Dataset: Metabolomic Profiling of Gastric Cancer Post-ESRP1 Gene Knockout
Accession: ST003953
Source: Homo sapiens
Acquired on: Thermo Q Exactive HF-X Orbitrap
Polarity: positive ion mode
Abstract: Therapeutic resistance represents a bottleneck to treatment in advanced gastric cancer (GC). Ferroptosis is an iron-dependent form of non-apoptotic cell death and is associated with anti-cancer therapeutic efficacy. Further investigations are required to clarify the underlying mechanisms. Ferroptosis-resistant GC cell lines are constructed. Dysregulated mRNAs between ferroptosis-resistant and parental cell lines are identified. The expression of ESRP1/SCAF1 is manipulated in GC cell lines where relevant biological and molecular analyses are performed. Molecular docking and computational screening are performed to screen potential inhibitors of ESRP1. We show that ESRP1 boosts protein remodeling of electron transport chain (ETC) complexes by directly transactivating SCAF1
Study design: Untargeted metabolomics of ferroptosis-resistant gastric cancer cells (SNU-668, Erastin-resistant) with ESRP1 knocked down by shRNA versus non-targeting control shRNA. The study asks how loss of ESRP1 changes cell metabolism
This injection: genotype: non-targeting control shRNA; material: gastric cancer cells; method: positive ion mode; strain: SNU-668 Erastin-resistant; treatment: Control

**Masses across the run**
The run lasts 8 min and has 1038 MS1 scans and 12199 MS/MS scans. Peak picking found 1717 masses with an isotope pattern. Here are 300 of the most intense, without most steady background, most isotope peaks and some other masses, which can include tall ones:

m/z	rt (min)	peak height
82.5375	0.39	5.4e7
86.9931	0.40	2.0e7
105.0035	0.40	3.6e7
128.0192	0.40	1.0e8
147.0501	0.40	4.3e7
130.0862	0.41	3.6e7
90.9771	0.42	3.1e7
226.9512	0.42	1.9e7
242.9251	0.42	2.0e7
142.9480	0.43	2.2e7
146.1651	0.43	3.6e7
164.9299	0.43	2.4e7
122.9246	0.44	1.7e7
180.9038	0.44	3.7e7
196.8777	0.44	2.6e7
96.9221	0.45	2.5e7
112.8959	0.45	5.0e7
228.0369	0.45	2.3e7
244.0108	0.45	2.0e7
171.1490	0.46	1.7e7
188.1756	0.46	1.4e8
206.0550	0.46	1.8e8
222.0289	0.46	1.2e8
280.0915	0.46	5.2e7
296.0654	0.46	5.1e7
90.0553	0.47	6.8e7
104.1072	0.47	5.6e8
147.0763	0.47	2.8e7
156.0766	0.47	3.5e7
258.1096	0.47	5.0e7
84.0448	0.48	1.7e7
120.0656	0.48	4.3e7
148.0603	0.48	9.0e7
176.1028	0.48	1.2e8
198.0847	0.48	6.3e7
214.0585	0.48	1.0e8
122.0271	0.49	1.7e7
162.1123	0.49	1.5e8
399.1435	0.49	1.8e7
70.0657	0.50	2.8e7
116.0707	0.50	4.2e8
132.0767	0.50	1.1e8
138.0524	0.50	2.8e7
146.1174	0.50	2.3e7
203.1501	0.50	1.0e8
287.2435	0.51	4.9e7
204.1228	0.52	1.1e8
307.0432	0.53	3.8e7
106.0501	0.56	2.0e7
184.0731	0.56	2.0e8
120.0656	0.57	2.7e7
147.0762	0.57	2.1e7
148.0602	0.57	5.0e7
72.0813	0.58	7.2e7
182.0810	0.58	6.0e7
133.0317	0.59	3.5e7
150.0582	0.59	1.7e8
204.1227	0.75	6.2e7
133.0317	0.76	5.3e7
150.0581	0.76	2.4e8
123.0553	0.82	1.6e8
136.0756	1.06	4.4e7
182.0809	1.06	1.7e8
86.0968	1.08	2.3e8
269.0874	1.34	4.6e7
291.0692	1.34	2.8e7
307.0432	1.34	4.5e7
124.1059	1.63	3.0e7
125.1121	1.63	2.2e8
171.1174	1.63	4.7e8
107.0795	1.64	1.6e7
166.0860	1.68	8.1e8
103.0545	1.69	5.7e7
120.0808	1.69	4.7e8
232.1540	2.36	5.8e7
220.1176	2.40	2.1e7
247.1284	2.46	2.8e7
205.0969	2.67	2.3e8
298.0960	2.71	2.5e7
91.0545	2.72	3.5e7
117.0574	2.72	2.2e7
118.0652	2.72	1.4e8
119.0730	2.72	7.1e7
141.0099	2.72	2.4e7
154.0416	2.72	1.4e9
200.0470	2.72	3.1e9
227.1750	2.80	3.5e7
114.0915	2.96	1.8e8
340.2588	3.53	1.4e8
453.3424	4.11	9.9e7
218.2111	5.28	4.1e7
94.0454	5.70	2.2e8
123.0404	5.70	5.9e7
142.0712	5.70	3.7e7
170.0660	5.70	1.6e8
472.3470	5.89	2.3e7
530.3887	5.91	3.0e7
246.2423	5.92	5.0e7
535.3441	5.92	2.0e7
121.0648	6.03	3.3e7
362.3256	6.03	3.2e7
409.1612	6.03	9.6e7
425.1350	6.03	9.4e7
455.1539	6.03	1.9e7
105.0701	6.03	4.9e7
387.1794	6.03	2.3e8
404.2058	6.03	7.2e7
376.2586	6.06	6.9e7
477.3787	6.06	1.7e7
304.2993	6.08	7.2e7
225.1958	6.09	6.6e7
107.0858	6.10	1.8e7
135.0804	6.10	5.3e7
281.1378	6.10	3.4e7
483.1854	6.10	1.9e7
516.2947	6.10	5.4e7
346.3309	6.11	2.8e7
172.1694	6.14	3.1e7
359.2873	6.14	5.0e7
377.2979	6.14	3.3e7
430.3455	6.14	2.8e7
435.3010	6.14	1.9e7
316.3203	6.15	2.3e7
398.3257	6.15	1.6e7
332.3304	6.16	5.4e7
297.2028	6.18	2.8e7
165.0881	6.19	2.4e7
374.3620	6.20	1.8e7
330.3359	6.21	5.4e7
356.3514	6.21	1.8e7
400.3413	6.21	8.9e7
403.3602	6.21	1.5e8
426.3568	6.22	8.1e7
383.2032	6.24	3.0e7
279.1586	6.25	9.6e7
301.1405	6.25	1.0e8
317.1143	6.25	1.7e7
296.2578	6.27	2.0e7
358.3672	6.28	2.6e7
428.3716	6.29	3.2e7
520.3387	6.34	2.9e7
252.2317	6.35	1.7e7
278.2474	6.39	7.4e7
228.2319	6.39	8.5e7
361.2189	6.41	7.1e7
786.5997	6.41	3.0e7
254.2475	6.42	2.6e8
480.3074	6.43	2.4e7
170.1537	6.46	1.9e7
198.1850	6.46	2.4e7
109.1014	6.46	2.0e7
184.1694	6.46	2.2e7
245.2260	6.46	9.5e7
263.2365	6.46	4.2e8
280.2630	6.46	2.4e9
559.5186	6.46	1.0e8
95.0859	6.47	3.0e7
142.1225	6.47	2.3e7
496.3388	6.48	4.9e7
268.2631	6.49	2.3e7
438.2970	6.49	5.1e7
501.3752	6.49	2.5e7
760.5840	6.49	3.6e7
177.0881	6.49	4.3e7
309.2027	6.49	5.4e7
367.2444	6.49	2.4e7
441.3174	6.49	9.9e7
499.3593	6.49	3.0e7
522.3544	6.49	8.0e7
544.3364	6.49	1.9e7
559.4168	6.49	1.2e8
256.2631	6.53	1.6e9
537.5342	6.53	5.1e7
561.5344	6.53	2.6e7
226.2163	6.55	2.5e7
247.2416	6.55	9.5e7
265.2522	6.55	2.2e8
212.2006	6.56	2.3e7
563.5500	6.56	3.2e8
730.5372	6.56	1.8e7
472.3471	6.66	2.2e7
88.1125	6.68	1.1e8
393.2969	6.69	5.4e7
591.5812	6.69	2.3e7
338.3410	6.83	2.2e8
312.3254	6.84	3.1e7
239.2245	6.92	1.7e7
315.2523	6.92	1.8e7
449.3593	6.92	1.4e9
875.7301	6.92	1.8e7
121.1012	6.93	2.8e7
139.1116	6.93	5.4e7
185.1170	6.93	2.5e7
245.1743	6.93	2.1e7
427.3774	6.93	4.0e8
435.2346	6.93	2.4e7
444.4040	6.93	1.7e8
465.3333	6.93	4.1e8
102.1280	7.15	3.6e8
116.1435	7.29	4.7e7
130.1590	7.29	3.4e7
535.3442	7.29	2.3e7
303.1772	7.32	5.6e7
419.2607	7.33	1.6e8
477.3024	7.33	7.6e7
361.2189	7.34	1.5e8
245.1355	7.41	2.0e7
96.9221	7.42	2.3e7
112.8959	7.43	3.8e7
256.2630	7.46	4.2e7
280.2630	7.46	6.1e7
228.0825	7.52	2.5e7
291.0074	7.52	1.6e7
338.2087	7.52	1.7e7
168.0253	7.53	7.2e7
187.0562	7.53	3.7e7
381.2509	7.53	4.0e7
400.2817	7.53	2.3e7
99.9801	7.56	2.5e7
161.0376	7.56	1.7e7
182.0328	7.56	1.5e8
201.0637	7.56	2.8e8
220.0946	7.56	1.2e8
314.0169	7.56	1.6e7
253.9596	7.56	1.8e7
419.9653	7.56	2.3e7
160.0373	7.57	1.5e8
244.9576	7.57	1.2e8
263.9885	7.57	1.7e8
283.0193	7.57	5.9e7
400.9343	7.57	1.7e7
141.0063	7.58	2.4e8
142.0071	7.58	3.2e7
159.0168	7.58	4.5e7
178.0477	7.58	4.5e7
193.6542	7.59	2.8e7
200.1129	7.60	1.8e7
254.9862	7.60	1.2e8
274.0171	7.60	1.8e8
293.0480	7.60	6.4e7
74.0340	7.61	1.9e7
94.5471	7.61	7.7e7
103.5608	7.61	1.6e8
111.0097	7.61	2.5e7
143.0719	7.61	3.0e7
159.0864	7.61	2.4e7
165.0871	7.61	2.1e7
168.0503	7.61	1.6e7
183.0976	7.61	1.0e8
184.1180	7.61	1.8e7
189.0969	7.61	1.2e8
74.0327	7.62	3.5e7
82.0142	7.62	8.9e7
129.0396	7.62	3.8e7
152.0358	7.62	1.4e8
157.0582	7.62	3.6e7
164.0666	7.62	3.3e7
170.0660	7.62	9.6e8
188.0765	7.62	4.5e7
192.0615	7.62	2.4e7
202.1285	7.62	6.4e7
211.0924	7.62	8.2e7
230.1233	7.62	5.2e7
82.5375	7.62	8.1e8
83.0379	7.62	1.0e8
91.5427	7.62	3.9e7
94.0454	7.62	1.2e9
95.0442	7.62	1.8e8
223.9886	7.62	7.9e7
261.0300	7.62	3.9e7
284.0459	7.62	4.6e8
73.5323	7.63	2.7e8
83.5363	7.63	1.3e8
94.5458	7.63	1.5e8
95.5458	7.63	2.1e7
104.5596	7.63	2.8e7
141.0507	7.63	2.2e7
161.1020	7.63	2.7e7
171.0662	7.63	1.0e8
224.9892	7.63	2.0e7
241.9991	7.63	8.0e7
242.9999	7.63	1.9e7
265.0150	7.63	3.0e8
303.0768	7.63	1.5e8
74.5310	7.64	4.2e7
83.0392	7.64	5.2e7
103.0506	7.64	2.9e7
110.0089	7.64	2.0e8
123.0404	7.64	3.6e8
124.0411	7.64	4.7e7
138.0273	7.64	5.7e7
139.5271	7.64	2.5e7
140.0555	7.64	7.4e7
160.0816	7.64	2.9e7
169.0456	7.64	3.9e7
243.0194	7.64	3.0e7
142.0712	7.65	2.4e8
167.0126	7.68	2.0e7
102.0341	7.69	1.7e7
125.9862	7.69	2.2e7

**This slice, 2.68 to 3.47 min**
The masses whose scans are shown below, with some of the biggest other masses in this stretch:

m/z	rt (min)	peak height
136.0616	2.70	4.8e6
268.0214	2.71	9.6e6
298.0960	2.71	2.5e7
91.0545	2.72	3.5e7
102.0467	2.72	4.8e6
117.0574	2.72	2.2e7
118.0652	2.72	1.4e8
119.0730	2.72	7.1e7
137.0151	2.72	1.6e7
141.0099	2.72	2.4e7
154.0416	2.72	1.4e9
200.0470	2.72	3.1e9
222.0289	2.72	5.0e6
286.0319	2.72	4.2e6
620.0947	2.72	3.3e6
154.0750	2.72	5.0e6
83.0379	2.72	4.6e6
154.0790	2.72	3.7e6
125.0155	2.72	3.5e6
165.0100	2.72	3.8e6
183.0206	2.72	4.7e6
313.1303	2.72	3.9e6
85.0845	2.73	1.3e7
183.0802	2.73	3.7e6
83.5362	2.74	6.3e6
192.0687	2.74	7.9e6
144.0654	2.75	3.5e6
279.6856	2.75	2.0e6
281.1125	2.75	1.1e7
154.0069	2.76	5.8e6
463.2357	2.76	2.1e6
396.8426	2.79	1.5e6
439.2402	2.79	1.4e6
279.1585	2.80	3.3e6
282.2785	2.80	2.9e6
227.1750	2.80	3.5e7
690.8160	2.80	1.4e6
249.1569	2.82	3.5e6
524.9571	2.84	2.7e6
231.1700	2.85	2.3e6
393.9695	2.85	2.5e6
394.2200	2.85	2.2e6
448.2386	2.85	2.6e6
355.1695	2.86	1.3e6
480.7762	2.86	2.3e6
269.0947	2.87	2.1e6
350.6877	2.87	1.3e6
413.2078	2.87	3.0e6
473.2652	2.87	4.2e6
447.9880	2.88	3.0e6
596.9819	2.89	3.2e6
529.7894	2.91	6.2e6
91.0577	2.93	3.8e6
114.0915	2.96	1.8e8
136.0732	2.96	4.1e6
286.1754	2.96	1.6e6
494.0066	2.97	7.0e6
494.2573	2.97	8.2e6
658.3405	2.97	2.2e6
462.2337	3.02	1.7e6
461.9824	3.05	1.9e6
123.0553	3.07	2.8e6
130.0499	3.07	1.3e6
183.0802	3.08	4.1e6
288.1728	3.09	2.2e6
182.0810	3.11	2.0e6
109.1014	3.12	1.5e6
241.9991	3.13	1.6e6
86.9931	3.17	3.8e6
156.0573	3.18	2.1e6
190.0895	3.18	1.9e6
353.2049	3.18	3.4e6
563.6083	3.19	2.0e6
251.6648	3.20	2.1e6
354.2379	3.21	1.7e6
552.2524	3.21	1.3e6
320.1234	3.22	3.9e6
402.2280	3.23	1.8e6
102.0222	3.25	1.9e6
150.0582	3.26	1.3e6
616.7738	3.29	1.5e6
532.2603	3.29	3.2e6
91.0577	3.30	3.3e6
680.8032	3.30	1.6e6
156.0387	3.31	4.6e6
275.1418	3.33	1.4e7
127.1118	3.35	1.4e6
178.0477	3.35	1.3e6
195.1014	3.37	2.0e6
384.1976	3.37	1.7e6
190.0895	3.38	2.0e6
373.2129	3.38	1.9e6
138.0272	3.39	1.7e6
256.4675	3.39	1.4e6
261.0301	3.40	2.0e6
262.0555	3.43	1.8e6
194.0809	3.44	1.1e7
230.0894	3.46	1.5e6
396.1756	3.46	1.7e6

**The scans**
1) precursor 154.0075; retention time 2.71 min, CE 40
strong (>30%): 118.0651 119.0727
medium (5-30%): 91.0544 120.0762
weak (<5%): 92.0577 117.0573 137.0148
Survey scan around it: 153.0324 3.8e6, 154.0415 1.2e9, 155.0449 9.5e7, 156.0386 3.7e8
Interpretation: No confident formula. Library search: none. The spectrum may be mixed.

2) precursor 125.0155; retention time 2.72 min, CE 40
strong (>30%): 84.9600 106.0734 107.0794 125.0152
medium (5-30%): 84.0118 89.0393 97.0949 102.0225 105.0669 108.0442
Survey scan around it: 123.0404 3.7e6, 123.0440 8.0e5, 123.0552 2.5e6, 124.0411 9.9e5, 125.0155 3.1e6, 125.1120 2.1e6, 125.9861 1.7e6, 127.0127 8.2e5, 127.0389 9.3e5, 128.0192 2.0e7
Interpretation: Neutral losses: HCl to 89.0393. No confident formula. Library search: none.

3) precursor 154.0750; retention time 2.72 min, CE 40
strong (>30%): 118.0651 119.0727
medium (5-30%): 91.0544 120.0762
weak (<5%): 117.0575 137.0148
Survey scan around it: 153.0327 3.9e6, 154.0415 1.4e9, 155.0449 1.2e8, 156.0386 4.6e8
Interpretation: Fragments with one fitting formula: 91.0544 C7H7+. No confident formula. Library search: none. The spectrum may be mixed.

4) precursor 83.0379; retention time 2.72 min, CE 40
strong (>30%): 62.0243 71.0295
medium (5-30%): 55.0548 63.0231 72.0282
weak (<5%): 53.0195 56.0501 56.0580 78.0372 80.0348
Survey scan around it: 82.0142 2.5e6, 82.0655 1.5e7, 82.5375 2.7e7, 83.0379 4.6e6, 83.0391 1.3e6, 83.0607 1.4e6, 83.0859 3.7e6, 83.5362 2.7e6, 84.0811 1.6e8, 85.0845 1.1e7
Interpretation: No confident formula. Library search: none. The spectrum may be mixed.

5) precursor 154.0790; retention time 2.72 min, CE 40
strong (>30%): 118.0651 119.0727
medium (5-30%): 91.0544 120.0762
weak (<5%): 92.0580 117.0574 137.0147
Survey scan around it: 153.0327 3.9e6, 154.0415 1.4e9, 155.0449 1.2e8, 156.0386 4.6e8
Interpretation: No confident formula. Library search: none. The spectrum may be mixed.

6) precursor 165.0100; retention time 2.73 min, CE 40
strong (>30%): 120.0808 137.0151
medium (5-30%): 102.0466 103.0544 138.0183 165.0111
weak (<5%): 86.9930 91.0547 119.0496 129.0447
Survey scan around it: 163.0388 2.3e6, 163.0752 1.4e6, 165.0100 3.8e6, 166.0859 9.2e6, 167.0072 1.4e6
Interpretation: Neutral losses: CO to 137.0151. No confident formula. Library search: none.

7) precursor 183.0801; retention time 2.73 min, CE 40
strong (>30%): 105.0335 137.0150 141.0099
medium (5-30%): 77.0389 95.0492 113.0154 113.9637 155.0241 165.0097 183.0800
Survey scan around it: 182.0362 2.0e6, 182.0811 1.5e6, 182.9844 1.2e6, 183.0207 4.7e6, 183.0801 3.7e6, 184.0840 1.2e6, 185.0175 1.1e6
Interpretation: [M+H]+ of C13H10O; best candidate, uncertain: Benzophenone, O=C(c1ccccc1)c1ccccc1. Much of the strong signal is not assigned to this ion. The spectrum may be mixed.

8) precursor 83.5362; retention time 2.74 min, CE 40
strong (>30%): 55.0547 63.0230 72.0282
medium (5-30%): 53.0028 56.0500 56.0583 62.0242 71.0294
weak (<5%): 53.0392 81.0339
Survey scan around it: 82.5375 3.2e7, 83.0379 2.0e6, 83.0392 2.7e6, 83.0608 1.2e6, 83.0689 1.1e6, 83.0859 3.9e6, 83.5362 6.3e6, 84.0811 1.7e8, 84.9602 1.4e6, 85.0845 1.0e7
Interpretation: No confident formula. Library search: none. The spectrum may be mixed.

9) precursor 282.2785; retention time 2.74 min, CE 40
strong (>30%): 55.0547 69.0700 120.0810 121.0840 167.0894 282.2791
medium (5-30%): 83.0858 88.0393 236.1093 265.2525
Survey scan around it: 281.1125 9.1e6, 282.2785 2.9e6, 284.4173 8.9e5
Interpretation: Tentative composition C18H36NO+.

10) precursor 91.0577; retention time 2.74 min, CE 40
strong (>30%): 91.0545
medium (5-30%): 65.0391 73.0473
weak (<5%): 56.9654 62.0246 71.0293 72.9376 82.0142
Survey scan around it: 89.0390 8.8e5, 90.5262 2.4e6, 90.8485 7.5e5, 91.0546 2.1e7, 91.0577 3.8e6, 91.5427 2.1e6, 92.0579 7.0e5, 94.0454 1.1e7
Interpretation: Reads as siloxane background ion. Confidence 0.95. The spectrum may be mixed.

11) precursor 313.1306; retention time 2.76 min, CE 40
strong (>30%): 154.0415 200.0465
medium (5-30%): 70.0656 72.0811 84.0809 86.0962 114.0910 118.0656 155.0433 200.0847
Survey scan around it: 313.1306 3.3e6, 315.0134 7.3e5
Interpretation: Fragments with one fitting formula: 118.0656 C8H8N+, 114.0910 C6H12NO+, 86.0962 C5H12N+, 84.0809 C5H10N+, 72.0811 C4H10N+, 70.0656 C4H8N+. Tentative formulas, best first: C14H22N2O4P+, score 0.09. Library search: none.

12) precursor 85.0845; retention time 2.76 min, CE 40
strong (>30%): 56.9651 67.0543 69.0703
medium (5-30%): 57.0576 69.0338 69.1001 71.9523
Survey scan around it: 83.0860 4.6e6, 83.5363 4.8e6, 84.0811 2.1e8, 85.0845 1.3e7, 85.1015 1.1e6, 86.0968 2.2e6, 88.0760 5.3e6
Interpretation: No confident formula. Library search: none.

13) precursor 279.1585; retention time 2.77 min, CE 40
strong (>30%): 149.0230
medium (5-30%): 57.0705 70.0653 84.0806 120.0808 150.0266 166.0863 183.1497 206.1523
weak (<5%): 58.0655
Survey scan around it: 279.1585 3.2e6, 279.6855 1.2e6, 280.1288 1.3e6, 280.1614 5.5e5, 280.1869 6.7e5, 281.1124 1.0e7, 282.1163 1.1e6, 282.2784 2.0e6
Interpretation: Fragments with one fitting formula: 149.0230 C8H5O3+, 120.0808 C8H10N+, 84.0806 C5H10N+, 70.0653 C4H8N+. Tentative formulas, best first: C16H23O4+, score 0.22. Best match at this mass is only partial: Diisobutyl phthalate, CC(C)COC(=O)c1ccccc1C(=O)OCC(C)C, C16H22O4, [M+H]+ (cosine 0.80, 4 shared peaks).

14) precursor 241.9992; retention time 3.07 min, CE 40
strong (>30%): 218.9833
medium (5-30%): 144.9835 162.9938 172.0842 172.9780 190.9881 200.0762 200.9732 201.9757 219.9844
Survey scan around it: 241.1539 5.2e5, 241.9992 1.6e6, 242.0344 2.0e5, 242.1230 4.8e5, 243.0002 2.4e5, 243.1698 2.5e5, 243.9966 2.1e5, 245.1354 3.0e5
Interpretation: Reads as inorganic or metal-containing ion. Confidence 0.80.

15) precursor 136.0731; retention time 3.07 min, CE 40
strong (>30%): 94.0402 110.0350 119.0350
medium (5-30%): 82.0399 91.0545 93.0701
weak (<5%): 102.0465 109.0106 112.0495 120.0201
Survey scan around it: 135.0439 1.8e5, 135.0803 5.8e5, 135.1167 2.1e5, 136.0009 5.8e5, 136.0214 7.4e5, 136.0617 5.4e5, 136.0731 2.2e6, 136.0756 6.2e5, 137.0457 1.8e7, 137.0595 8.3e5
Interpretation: Fragments with one fitting formula: 94.0402 C4H4N3+, 82.0399 C3H4N3+. No confident formula. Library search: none. The spectrum may be mixed.

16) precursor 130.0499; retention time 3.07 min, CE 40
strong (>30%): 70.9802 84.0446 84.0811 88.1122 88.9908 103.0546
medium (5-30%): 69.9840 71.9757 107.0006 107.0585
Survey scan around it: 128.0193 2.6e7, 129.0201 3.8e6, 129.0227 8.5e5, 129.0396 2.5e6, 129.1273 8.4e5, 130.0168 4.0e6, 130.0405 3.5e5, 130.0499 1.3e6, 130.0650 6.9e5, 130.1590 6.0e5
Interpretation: Ion C5H8NO3+, likely [M+H]+ of C5H7NO3; structure open. The spectrum may be mixed.

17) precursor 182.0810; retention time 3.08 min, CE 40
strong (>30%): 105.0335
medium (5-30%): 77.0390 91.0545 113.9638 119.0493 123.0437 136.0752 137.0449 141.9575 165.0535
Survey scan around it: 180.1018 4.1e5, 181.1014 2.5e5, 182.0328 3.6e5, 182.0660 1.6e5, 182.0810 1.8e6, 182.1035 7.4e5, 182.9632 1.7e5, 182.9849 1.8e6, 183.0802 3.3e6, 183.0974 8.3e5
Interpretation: Ion C9H12NO3+, likely [M+H]+ of C9H11NO3; structure open. Confidence 0.84.
Peak formulas, by exact mass: 77.0390: C6H5+ loss of C3H7NO3; 91.0545: C7H7+ loss of C2H5NO3; 105.0335: C7H5O+ loss of C2H7NO2; 119.0493: C8H7O+ loss of CH5NO2; 123.0437: C7H7O2+ loss of C2H5NO; 136.0752: C8H10NO+ loss of CH2O2

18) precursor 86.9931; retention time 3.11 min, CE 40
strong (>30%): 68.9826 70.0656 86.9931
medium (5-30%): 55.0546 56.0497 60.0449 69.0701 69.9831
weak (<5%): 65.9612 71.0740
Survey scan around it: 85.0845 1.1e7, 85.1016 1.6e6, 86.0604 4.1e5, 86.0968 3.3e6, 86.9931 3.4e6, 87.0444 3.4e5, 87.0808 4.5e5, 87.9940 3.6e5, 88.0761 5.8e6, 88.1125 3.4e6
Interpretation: Neutral losses: H2O to 68.9826. No confident formula. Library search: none.

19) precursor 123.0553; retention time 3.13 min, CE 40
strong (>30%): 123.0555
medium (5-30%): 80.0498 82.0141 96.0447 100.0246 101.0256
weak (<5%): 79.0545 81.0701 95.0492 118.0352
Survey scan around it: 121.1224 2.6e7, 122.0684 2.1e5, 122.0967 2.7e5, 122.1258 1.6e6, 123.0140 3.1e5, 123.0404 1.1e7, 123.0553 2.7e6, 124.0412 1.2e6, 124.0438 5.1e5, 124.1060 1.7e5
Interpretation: Likely Nicotinamide, NC(=O)c1cccnc1 (C6H6N2O, [M+H]+). The spectrum may be mixed.

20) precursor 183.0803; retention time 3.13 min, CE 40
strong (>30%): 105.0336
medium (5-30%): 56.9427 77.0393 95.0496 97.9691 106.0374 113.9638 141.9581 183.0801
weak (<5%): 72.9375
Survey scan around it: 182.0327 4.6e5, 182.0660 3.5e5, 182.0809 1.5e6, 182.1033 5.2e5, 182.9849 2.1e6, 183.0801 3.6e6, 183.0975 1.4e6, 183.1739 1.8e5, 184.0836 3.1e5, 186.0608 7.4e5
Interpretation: Likely Benzophenone, O=C(c1ccccc1)c1ccccc1 (C13H10O, [M+H]+). Confidence 0.83. Class: Benzene and substituted derivatives. The spectrum may be mixed.
Peak formulas, by exact mass: 77.0393: C6H5+ phenyl; 95.0496: C6H7O+ loss of C7H4; 105.0336: C7H5O+ benzoyl; 183.0801: precursor
Candidates for C13H10O [M+H]+, with the chance of each: Benzophenone, O=C(c1ccccc1)c1ccccc1 (83%); something else (17%)

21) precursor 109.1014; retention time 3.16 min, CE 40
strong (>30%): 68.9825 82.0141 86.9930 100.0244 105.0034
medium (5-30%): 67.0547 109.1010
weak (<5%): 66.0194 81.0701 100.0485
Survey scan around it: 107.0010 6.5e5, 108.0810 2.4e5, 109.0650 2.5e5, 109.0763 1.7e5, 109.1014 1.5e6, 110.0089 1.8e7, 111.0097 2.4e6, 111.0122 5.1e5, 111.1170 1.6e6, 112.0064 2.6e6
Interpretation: Neutral losses: C3H6 to 67.0547. Fragments with one fitting formula: 67.0547 C5H7+. No confident formula. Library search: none.

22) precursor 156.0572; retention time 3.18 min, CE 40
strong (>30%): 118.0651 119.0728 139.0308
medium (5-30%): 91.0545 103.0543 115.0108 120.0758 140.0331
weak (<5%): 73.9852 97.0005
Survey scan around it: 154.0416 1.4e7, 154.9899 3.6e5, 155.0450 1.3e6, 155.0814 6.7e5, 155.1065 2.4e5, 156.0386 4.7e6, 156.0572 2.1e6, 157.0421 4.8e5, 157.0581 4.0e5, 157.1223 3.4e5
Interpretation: Composition C8H11ClN+; not identified further. The spectrum may be mixed.

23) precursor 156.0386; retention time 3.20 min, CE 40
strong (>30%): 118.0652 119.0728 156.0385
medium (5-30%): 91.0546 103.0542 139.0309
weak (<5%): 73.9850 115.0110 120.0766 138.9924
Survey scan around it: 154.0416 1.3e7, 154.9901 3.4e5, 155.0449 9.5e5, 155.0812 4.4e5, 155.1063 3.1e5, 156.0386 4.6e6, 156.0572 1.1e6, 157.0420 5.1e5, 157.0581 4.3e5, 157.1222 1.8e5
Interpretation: Composition C8H9ClN+; not identified further. What was isolated is the M+2 isotope of that ion. Confidence 0.94.

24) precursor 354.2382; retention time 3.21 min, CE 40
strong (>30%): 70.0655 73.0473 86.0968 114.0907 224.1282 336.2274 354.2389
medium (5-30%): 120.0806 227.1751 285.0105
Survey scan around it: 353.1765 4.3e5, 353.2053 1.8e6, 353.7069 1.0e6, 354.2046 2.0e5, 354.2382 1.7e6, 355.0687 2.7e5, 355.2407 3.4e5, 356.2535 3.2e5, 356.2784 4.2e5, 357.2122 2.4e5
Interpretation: Tentative composition C18H32N3O4+. Confidence 0.54.
Peak formulas, by exact mass: 70.0655: C4H8N+; 86.0968: C5H12N+; 114.0907: C6H12NO+; 120.0806: C8H10N+; 224.1282: C12H18NO3+ loss of C6H14N2O; 227.1751: C12H23N2O2+ loss of C6H9NO2; 336.2274: C18H30N3O3+ loss of H2O; 354.2389: precursor

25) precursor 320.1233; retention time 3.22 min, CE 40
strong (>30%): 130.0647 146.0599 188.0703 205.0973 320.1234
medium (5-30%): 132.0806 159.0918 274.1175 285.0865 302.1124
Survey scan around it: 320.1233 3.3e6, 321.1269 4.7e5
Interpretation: Likely aspartyltryptophan, NC(CC(=O)O)C(=O)NC(Cc1c[nH]c2ccccc12)C(=O)O or a close isomer (C15H17N3O5, [M+H]+). Confidence 0.71.
Peak formulas, by exact mass: 130.0647: C9H8N+ loss of C6H10N2O5; 132.0806: C9H10N+ loss of C6H8N2O5; 146.0599: C9H8NO+ loss of C6H10N2O4; 159.0918: C10H11N2+ loss of C5H7NO5; 188.0703: C11H10NO2+ loss of C4H8N2O3; 205.0973: C11H13N2O2+ loss of C4H5NO3; 285.0865: C15H13N2O4+ loss of H2O + NH3; 320.1234: precursor

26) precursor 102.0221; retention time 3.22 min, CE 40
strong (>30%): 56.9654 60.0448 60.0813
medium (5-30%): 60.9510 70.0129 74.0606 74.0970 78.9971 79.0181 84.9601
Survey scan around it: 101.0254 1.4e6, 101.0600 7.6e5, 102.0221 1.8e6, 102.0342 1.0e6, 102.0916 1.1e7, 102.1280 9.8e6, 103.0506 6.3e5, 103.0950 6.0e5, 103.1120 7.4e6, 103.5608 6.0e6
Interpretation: Neutral losses: C2H7N to 56.9654. No confident formula. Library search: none. The spectrum may be mixed.

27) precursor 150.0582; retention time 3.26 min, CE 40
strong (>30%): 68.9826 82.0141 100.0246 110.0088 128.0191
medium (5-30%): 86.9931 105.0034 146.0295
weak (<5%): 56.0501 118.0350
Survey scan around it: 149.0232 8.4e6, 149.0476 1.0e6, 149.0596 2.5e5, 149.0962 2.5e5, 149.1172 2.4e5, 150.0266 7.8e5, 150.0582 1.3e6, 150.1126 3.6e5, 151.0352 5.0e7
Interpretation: Tentative composition C5H12NO2S+. Much of the strong signal is not assigned to this ion.

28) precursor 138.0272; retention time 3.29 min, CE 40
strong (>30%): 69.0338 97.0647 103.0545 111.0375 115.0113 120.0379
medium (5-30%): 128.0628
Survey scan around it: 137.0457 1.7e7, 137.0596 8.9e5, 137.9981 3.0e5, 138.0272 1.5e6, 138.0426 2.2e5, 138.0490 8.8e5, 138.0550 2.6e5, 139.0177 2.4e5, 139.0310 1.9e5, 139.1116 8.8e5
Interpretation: Fragments with one fitting formula: 69.0338 C4H5O+. No confident formula. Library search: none. The spectrum may be mixed.

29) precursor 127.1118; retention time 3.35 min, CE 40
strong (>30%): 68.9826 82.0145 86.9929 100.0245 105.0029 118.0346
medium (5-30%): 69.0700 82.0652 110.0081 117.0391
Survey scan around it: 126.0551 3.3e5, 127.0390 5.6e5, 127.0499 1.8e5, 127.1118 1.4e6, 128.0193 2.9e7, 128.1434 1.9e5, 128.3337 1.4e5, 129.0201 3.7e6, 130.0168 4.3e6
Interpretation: Tentative composition C8H15O+. This spectrum alone may not be enough to confirm it. Much of the strong signal is not assigned to this ion.

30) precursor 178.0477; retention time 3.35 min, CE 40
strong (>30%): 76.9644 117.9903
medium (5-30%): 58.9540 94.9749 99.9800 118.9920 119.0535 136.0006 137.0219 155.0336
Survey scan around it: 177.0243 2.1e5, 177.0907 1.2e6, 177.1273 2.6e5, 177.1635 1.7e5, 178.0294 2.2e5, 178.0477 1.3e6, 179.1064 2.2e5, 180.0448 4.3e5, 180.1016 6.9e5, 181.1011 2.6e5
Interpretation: Neutral losses: C3H6 to 136.0006. No confident formula. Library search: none.

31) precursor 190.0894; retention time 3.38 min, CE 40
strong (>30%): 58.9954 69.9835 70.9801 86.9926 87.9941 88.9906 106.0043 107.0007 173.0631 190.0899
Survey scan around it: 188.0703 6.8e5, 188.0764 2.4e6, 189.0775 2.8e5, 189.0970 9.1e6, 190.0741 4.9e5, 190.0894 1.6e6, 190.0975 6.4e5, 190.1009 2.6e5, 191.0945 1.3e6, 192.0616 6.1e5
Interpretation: Neutral losses: NH3 to 173.0631. No confident formula. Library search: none.

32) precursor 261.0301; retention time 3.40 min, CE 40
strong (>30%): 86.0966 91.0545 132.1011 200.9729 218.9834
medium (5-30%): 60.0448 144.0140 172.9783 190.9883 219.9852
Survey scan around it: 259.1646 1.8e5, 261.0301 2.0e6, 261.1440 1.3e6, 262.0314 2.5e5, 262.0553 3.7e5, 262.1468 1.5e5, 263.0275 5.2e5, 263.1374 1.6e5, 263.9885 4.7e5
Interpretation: Neutral losses: C3H6 to 218.9834. Fragments with one fitting formula: 91.0545 C7H7+, 60.0448 C2H6NO+. Tentative formulas, best first: C5H14N2O6PS+, score 0.30. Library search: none.

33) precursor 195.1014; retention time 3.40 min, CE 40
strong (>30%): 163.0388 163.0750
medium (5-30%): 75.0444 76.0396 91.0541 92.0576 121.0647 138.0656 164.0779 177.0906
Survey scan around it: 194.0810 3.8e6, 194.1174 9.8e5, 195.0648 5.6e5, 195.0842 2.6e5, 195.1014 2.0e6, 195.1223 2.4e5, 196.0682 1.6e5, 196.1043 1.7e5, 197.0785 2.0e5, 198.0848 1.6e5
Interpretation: Ion C11H15O3+, likely [M+H]+ of C11H14O3; structure open. Confidence 0.84.
Peak formulas, by exact mass: 75.0444: C3H7O2+ loss of C8H8O; 91.0541: C7H7+ loss of C4H8O3; 121.0647: C8H9O+ loss of C3H6O2; 163.0750: C10H11O2+ loss of CH4O; 177.0906: C11H13O2+ loss of H2O
Candidates for C11H14O3 [M+H]+, with the chance of each: 3,3-dimethoxy-1-phenylpropan-1-one, COC(CC(=O)c1ccccc1)OC (11%); 1-[3-(dimethoxymethyl)phenyl]ethanone, COC(OC)c1cccc(C(C)=O)c1 (5%); 1-[4-(dimethoxymethyl)phenyl]ethanone, COC(OC)c1ccc(C(C)=O)cc1 (3%); something else (81%)

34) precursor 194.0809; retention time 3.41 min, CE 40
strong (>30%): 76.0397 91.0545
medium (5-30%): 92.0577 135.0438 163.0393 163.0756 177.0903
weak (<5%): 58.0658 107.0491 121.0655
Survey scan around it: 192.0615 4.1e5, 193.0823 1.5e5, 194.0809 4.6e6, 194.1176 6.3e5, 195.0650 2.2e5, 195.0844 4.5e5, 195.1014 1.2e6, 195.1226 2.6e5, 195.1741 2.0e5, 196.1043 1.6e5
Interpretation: Likely Phenylacetylglycine, O=C(O)CNC(=O)Cc1ccccc1 (C10H11NO3, [M+H]+). Confidence 0.83.
Peak formulas, by exact mass: 76.0397: C2H6NO2+ loss of C8H6O; 91.0545: C7H7+ benzyl/tropylium; 135.0438: C8H7O2+ loss of C2H5NO; 163.0393: C9H7O3+ loss of CH5N
Candidates for C10H11NO3 [M+H]+, with the chance of each: Phenylacetylglycine, O=C(O)CNC(=O)Cc1ccccc1 (83%); something else (17%)

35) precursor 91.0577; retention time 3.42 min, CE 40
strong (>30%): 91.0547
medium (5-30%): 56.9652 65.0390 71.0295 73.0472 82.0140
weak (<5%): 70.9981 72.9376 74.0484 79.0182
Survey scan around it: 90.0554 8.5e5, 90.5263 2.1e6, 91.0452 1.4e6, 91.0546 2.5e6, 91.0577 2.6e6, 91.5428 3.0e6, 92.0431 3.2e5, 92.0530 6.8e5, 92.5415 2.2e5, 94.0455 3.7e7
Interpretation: Neutral losses: H2O to 73.0472. No confident formula. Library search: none. The spectrum may be mixed.

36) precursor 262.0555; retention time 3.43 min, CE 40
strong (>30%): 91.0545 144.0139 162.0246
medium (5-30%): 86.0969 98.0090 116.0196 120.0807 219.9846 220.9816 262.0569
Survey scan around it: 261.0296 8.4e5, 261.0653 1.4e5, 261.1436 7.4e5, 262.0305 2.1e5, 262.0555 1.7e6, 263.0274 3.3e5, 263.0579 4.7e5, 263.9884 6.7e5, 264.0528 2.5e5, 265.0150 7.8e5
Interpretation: Fragments with one fitting formula: 91.0545 C7H7+. No confident formula. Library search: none.

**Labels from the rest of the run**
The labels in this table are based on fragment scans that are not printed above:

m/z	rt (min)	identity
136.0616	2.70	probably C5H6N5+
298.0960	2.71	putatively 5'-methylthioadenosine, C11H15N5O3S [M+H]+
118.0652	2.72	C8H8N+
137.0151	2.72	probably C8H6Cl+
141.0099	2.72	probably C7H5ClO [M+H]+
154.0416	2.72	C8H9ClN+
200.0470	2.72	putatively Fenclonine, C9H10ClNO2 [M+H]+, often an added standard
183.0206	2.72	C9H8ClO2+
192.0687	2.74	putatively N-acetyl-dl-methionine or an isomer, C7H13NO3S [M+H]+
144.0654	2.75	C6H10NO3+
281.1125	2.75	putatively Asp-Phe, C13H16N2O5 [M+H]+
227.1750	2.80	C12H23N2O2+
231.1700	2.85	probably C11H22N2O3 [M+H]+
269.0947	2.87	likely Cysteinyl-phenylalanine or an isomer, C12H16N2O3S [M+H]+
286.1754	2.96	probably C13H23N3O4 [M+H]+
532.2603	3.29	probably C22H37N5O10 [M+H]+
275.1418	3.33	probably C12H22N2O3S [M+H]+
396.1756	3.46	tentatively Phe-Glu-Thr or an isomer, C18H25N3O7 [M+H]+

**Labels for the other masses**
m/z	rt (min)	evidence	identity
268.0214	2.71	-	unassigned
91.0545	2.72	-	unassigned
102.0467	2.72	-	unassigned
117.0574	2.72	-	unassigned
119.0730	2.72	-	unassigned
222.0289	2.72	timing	probably [M+Na]+ of the molecule that gives 200.0470 (putatively Fenclonine), often an added standard
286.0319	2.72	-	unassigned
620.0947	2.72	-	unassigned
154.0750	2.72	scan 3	unassigned
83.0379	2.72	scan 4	unassigned
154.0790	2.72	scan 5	unassigned
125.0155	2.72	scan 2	unassigned
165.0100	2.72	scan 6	unassigned
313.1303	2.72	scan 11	unassigned
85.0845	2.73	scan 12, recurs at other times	unassigned (perhaps background, or a peak's tail)
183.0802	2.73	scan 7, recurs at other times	tentatively Benzophenone, C13H10O [M+H]+ (the spectrum may be mixed), usually a lab contaminant (perhaps background, or a peak's tail)
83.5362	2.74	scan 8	unassigned
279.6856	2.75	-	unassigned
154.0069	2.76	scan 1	unassigned
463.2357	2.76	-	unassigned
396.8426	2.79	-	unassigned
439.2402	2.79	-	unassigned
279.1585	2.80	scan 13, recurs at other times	unassigned (perhaps background, or a peak's tail)
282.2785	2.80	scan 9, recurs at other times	tentatively C18H36NO+ (perhaps background, or a peak's tail)
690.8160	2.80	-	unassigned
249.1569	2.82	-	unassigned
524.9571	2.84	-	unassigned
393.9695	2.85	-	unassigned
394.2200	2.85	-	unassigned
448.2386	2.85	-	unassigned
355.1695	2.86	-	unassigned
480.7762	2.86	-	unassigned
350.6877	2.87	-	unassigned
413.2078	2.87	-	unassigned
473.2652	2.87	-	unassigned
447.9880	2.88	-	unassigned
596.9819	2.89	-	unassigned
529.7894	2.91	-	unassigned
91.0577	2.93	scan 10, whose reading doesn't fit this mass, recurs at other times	unassigned (perhaps background, or a peak's tail)
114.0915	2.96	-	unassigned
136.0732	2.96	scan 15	unassigned
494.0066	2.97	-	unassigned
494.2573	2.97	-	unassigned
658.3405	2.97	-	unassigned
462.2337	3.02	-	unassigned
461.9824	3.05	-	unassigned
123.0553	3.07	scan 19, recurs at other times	likely Nicotinamide, C6H6N2O [M+H]+ (the spectrum may be mixed) (perhaps background, or a peak's tail)
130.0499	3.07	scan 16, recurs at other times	probably C5H7NO3 [M+H]+ (the spectrum may be mixed) (perhaps background, or a peak's tail)
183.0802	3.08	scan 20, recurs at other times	likely Benzophenone, C13H10O [M+H]+ (the spectrum may be mixed), usually a lab contaminant (perhaps background, or a peak's tail)
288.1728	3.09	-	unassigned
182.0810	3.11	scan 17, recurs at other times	probably C9H11NO3 [M+H]+ (perhaps background, or a peak's tail)
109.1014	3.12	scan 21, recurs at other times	unassigned (perhaps background, or a peak's tail)
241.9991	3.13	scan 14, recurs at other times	probably an inorganic or metal-containing ion (perhaps background, or a peak's tail)
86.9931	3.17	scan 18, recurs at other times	unassigned (perhaps background, or a peak's tail)
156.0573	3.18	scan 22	probably C8H11ClN+ (the spectrum may be mixed)
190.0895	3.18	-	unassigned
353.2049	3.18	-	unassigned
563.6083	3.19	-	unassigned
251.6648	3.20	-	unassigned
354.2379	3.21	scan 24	tentatively C18H32N3O4+
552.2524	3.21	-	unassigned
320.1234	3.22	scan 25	likely aspartyltryptophan or an isomer, C15H17N3O5 [M+H]+
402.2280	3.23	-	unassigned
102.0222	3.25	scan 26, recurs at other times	unassigned (perhaps background, or a peak's tail)
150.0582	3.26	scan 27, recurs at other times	tentatively C5H12NO2S+ (the spectrum may be mixed) (perhaps background, or a peak's tail)
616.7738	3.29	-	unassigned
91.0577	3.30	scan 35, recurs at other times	unassigned (perhaps background, or a peak's tail)
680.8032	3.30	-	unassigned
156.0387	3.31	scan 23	perhaps an isotope peak of C8H9ClN+
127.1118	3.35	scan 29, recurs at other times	tentatively C8H15O+ (the spectrum may be mixed) (perhaps background, or a peak's tail)
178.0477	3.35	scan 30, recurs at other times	unassigned (perhaps background, or a peak's tail)
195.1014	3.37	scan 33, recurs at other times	probably C11H14O3 [M+H]+ (perhaps background, or a peak's tail)
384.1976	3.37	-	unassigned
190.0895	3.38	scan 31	unassigned
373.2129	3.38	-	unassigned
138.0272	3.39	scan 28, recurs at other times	unassigned (perhaps background, or a peak's tail)
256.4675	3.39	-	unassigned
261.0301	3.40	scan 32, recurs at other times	unassigned (perhaps background, or a peak's tail)
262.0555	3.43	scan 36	unassigned
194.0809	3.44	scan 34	likely Phenylacetylglycine, C10H11NO3 [M+H]+
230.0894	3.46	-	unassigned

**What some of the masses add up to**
- At 2.72 min, 2 masses probably come from one molecule, putatively Fenclonine (C9H10ClNO2), often an added standard: 200.0470 [M+H]+ and 222.0289 [M+Na]+.